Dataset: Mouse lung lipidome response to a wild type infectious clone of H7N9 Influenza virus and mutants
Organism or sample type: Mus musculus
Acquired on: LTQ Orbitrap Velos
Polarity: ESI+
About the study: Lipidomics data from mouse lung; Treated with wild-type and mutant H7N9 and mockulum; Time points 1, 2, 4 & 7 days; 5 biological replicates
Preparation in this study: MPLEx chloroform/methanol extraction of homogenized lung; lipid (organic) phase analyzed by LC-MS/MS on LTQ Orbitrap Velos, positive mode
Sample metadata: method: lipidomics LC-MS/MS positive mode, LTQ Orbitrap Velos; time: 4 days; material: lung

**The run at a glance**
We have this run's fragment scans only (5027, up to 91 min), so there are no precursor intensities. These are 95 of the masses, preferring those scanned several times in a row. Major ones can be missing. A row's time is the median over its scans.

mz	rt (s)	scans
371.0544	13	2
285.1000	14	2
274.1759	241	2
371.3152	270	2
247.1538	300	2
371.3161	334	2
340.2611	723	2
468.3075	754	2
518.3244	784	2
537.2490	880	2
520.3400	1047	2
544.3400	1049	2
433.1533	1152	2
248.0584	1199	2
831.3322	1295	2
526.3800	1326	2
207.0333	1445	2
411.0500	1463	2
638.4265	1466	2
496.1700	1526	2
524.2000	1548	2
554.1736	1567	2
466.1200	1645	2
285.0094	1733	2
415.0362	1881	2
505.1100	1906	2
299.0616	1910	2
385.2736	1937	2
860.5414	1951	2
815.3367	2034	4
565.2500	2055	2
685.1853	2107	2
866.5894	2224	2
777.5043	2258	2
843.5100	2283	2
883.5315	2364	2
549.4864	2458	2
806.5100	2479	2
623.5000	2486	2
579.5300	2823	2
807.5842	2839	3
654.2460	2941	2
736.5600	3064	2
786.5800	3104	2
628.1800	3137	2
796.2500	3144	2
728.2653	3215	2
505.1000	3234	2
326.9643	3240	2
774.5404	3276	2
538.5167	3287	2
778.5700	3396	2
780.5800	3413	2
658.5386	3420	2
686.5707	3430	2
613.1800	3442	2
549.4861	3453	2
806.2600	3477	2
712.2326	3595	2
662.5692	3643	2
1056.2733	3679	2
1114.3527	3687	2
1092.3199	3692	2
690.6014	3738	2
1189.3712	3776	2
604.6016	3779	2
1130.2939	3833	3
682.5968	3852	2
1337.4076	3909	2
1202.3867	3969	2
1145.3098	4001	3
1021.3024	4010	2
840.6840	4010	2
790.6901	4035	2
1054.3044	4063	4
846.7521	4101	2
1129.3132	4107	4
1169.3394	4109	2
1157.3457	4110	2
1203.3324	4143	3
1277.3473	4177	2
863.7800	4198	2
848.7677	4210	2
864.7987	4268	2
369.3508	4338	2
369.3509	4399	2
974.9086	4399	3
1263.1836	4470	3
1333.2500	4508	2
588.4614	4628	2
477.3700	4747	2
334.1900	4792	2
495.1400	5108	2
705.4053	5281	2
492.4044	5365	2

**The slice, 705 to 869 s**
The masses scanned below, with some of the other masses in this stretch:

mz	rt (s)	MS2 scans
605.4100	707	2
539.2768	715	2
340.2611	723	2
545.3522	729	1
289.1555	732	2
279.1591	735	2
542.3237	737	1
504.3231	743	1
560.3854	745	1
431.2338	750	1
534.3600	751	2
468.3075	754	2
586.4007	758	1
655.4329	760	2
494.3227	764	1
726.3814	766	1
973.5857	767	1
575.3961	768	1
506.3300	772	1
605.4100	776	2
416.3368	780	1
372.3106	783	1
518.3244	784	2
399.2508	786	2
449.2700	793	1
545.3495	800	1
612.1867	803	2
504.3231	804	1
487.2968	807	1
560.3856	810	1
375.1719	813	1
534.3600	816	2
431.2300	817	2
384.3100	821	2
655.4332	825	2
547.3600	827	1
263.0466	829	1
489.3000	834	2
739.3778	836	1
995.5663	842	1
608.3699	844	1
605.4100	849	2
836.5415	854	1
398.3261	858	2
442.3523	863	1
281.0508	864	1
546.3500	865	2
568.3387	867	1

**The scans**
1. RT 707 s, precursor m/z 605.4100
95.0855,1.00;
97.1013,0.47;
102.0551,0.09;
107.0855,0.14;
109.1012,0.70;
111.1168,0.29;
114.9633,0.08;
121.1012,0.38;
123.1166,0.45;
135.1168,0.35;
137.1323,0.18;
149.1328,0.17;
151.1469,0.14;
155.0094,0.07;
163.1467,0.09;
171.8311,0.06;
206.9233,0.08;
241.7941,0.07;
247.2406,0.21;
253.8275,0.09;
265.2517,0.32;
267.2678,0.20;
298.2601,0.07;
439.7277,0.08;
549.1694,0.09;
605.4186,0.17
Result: By mass alone: 149.1328 C11H17+, 137.1323 C10H17+, 135.1168 C10H15+, 123.1166 C9H15+, 121.1012 C9H13+, 111.1168 C8H15+, 109.1012 C8H13+, 107.0855 C8H11+, 102.0551 C4H8NO2+, 97.1013 C7H13+, 95.0855 C7H11+. No confident formula. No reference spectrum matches.

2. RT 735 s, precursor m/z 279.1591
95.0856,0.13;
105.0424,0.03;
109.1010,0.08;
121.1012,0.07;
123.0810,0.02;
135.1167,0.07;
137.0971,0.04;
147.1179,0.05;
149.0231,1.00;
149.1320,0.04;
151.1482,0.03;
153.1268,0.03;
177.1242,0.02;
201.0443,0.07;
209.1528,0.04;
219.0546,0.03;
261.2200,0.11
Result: Ion C16H23O4+, likely [M+H]+ of C16H22O4; structure open. Confidence 0.95. Likely class: Benzene and substituted derivatives.
Candidates for C16H22O4 [M+H]+, with the chance of each: Dibutyl phthalate, CCCCOC(=O)c1ccccc1C(=O)OCCCC (20%); Diisobutyl phthalate, CC(C)COC(=O)c1ccccc1C(=O)OCC(C)C (11%); MEHP, CCCCC(CC)COC(=O)c1ccccc1C(=O)O (6%); Octyl hydrogen phthalate, CCCCCCCCOC(=O)c1ccccc1C(=O)O (4%); something else (59%)
Peak formulas, by exact mass: 209.1528 = C13H21O2+ loss of C3H2O2; 149.1320 = C11H17+ loss of C5H6O4; 149.0231 = C8H5O3+ loss of C8H18O; 137.0971 = C9H13O+ loss of C7H10O3; 135.1167 = C10H15+ loss of C6H8O4; 121.1012 = C9H13+ loss of C7H10O4; 109.1010 = C8H13+ loss of C8H10O4; 95.0856 = C7H11+ loss of C9H12O4

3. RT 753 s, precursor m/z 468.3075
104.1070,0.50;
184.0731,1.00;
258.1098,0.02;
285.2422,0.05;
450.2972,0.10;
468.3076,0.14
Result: Level 3: LPC 14:0 | C22H46NO7P | [M+H]+.
Peak formulas, by exact mass: 468.3076 = C22H47NO7P+ precursor; 450.2972 = C22H45NO6P+ loss of H2O; 285.2422 = C17H33O3+ loss of C5H14NO4P; 184.0731 = C5H15NO4P+; 104.1070 = C5H14NO+

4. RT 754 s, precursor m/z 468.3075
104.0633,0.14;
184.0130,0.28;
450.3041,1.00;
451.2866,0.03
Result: The ion is C22H47NO7P+. This scan alone may not settle the call. Some main peaks are unassigned, so the spectrum may be mixed.

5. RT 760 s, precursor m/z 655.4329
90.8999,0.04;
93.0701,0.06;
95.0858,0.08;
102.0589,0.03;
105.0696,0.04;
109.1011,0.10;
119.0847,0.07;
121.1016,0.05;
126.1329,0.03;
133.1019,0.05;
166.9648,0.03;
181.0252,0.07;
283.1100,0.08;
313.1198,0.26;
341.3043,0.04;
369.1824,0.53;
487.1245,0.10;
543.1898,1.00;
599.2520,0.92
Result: By mass alone: 121.1016 C9H13+, 119.0847 C9H11+, 109.1011 C8H13+, 95.0858 C7H11+, 93.0701 C7H9+. No confident formula. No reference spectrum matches.

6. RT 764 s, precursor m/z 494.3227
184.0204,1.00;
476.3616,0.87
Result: Tentative composition C24H49NO7P+. This scan alone may not settle the call. Some main peaks are unassigned, so the spectrum may be mixed.

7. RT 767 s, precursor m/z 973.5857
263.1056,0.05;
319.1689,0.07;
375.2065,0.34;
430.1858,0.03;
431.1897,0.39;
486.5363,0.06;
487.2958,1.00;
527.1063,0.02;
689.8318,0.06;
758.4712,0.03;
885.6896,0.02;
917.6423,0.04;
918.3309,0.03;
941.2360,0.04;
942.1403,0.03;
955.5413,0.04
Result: Tentative composition C58H87O8P2+. Another ion of the same compound would help confirm this. Confidence 0.63.
Peak formulas, by exact mass: 431.1897 = C24H33O3P2+; 319.1689 = C22H23O2+; 263.1056 = C18H15O2+

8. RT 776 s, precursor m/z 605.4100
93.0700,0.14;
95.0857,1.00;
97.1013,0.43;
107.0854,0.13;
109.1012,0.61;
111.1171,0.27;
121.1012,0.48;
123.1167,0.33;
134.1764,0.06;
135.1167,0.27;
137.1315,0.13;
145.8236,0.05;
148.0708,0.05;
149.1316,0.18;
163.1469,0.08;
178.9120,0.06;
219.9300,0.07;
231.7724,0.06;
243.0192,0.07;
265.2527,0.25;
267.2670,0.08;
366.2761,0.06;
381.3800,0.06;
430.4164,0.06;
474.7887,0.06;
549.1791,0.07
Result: By mass alone: 135.1167 C10H15+, 123.1167 C9H15+, 121.1012 C9H13+, 111.1171 C8H15+, 109.1012 C8H13+, 107.0854 C8H11+, 97.1013 C7H13+, 95.0857 C7H11+, 93.0700 C7H9+. No confident formula. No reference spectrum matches.

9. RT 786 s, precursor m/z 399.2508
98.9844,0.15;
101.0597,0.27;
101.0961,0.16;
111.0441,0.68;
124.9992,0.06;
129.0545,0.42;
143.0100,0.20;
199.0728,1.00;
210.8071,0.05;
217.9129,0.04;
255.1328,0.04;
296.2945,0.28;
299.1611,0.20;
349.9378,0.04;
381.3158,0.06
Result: Likely Tri(butoxyethyl)phosphate, CCCCOCCOP(=O)(OCCOCCCC)OCCOCCCC or a close isomer (C18H39O7P, [M+H]+). Confidence 0.86. Likely class: Organic phosphoric acids and derivatives.
Candidates for C18H39O7P [M+H]+, with the chance of each: Tri(butoxyethyl)phosphate, CCCCOCCOP(=O)(OCCOCCCC)OCCOCCCC (43%); something else (57%)
Peak formulas, by exact mass: 299.1611 = C12H28O6P+ loss of C6H12O; 199.0728 = C6H16O5P+; 143.0100 = C2H8O5P+; 129.0545 = C6H9O3+; 124.9992 = C2H6O4P+; 111.0441 = C6H7O2+; 101.0961 = C6H13O+; 101.0597 = C5H9O2+; 98.9844 = H4O4P+

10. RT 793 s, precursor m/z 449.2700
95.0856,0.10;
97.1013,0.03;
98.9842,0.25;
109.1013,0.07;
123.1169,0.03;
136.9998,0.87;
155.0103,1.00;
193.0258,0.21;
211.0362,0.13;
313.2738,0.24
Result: By mass alone: 109.1013 C8H13+, 95.0856 C7H11+. No confident formula. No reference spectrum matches.

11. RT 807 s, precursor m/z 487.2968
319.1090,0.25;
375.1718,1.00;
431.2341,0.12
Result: Ion C29H44O4P+, likely [M+H]+ of C29H43O4P; structure open. Confidence 0.93. Likely class: Organic phosphoric acids and derivatives.
Candidates for C29H43O4P [M+H]+, with the chance of each: CC(C)(C)c1cc2c(c(C(C)(C)C)c1)OP(=O)(O)Oc1c(cc(C(C)(C)C)cc1C(C)(C)C)C2 (33%); CC(C)(C)c1ccc2c(C(C)(C)C)c1Cc1c(C(C)(C)C)ccc(c1C(C)(C)C)OP(=O)(O)O2 (4%); COP1(=O)Oc2c(cc(C(C)(C)C)cc2C(C)(C)C)-c2cc(C(C)(C)C)cc(C(C)(C)C)c2O1 (4%); CC(C)(C)c1cc2c(c(C(C)(C)C)c1)Cc1c(cc(C(C)(C)C)cc1C(C)(C)C)OP(=O)(O)O2 (4%); something else (55%)
Peak formulas, by exact mass: 431.2341 = C25H36O4P+ loss of C4H8; 375.1718 = C21H28O4P+ loss of C8H16; 319.1090 = C17H20O4P+ loss of C12H24

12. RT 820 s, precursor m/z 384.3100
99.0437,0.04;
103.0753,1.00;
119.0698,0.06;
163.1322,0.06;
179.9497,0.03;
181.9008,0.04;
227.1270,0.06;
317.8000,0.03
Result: The ion is best explained as C22H42NO4+.
Peak formulas, by exact mass: 227.1270 = C12H19O4+ loss of C10H23N; 163.1322 = C8H19O3+; 119.0698 = C5H11O3+; 103.0753 = C5H11O2+

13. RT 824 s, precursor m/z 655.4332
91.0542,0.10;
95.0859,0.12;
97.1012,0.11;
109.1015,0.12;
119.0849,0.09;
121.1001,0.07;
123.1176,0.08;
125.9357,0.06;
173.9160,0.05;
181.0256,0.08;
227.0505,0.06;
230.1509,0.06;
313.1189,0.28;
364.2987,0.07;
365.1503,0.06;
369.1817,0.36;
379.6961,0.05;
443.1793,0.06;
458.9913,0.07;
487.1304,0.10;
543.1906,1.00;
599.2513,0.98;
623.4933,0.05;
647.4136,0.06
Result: By mass alone: 119.0849 C9H11+, 109.1015 C8H13+, 97.1012 C7H13+, 95.0859 C7H11+, 91.0542 C7H7+. No confident formula. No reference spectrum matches.

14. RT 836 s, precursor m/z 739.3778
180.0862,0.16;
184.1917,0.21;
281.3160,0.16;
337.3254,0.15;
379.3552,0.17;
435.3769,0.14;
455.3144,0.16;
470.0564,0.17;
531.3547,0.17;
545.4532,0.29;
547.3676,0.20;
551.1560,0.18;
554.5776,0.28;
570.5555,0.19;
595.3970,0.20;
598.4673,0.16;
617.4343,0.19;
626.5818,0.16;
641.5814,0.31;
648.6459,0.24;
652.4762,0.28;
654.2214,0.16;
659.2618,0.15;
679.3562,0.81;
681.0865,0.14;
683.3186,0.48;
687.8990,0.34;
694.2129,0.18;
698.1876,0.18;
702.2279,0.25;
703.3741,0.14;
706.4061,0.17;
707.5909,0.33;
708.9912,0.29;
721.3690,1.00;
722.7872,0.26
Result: Losses from the precursor: H2O to 721.3690, C4H8 to 683.3186, C2H4O2 to 679.3562. Candidate ion formulas, none certain: C40H55N2O11+ 0.32. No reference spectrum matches.

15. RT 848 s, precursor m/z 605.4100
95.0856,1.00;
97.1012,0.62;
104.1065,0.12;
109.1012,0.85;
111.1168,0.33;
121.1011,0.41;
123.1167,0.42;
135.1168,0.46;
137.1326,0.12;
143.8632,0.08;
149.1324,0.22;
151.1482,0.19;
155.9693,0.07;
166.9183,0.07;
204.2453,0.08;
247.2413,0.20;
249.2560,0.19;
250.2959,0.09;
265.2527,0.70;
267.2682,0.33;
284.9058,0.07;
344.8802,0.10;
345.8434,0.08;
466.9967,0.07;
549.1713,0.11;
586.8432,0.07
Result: By mass alone: 151.1482 C11H19+, 149.1324 C11H17+, 137.1326 C10H17+, 135.1168 C10H15+, 123.1167 C9H15+, 121.1011 C9H13+, 111.1168 C8H15+, 109.1012 C8H13+, 104.1065 C5H14NO+, 97.1012 C7H13+, 95.0856 C7H11+. No confident formula. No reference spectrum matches.

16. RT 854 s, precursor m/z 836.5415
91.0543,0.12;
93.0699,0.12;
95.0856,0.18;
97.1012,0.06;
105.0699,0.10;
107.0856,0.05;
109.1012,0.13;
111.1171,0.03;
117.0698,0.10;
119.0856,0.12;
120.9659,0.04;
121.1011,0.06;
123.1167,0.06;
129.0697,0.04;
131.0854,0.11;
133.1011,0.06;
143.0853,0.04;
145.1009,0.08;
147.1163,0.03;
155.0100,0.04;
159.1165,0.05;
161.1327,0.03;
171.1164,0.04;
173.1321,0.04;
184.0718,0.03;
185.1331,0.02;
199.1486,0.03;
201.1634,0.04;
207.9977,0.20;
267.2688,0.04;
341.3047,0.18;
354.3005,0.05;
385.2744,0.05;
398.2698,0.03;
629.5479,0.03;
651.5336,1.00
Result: Level 3: PS 40:6 | C46H78NO10P | [M+H]+.
Peak formulas, by exact mass: 385.2744 = C25H37O3+; 354.3005 = C21H40NO3+; 341.3047 = C21H41O3+; 267.2688 = C18H35O+; 201.1634 = C15H21+; 171.1164 = C13H15+; 159.1165 = C12H15+; 155.0100 = C3H8O5P+; 145.1009 = C11H13+; 133.1011 = C10H13+; 131.0854 = C10H11+; 123.1167 = C9H15+; 121.1011 = C9H13+; 119.0856 = C9H11+; 117.0698 = C9H9+; 109.1012 = C8H13+; 107.0856 = C8H11+; 105.0699 = C8H9+; 97.1012 = C7H13+; 95.0856 = C7H11+; 93.0699 = C7H9+; 91.0543 = C7H7+

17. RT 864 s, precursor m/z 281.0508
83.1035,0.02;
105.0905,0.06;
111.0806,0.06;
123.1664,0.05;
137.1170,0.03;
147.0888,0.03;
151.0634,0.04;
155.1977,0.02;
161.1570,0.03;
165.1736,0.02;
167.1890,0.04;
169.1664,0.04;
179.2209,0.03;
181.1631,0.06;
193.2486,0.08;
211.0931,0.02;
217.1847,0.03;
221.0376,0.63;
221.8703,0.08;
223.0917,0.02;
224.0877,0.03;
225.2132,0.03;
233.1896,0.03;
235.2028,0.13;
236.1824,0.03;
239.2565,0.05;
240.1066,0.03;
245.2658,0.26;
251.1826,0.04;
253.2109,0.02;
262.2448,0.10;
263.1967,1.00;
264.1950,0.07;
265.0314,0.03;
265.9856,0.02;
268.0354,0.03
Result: No confident formula. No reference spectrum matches.

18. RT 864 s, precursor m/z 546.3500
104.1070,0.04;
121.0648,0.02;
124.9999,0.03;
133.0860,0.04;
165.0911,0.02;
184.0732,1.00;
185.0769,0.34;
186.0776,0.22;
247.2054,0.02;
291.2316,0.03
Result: Tentative composition C26H54NNaO7P+. This scan alone may not settle the call. Confidence 0.54.

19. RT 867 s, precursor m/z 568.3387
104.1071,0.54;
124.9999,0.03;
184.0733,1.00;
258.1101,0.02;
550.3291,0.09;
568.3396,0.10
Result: Lipid: LPC 22:6 (C30H50NO7P, [M+H]+). The chain is known only by its carbons and double bonds.
Peak formulas, by exact mass: 568.3396 = C30H51NO7P+ precursor; 550.3291 = C30H49NO6P+ loss of H2O; 184.0733 = C5H15NO4P+; 104.1071 = C5H14NO+

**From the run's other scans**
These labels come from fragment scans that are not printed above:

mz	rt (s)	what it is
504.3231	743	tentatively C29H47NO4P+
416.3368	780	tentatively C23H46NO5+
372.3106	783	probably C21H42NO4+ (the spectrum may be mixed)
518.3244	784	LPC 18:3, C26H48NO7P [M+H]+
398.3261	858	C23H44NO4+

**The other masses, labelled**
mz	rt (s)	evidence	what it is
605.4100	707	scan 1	unknown
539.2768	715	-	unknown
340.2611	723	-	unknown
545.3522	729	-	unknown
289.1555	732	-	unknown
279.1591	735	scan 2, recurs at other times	probably C16H22O4 [M+H]+ (perhaps background, or a peak's tail)
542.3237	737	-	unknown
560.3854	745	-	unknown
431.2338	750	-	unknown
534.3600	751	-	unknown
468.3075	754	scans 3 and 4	LPC 14:0, C22H46NO7P [M+H]+
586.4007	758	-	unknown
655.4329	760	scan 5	unknown
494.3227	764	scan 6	tentatively C24H49NO7P+ (the spectrum may be mixed)
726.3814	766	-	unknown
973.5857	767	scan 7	tentatively C58H87O8P2+
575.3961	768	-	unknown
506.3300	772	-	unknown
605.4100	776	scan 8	unknown
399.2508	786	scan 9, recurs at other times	likely Tri(butoxyethyl)phosphate or an isomer, C18H39O7P [M+H]+, usually a lab contaminant (perhaps background, or a peak's tail)
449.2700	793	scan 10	unknown
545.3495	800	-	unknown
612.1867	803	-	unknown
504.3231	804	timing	probably [M+NH4]+ of the molecule that gives 487.2968 (C29H43O4P)
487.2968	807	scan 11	probably C29H43O4P [M+H]+
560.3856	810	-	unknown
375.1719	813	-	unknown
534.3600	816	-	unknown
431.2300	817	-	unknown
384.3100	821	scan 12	C22H42NO4+
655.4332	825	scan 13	unknown
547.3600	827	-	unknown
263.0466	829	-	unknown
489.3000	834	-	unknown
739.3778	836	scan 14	unknown
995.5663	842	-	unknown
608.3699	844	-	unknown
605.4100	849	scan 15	unknown
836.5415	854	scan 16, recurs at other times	PS 40:6, C46H78NO10P [M+H]+ (perhaps background, or a peak's tail)
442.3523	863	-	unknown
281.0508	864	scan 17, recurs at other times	unknown (perhaps background, or a peak's tail)
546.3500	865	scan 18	tentatively C26H54NNaO7P+
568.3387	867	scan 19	LPC 22:6, C30H50NO7P [M+H]+

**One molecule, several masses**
- At 807 s, 2 masses probably come from one molecule, C29H43O4P: 487.2968 [M+H]+ and 504.3231 [M+NH4]+.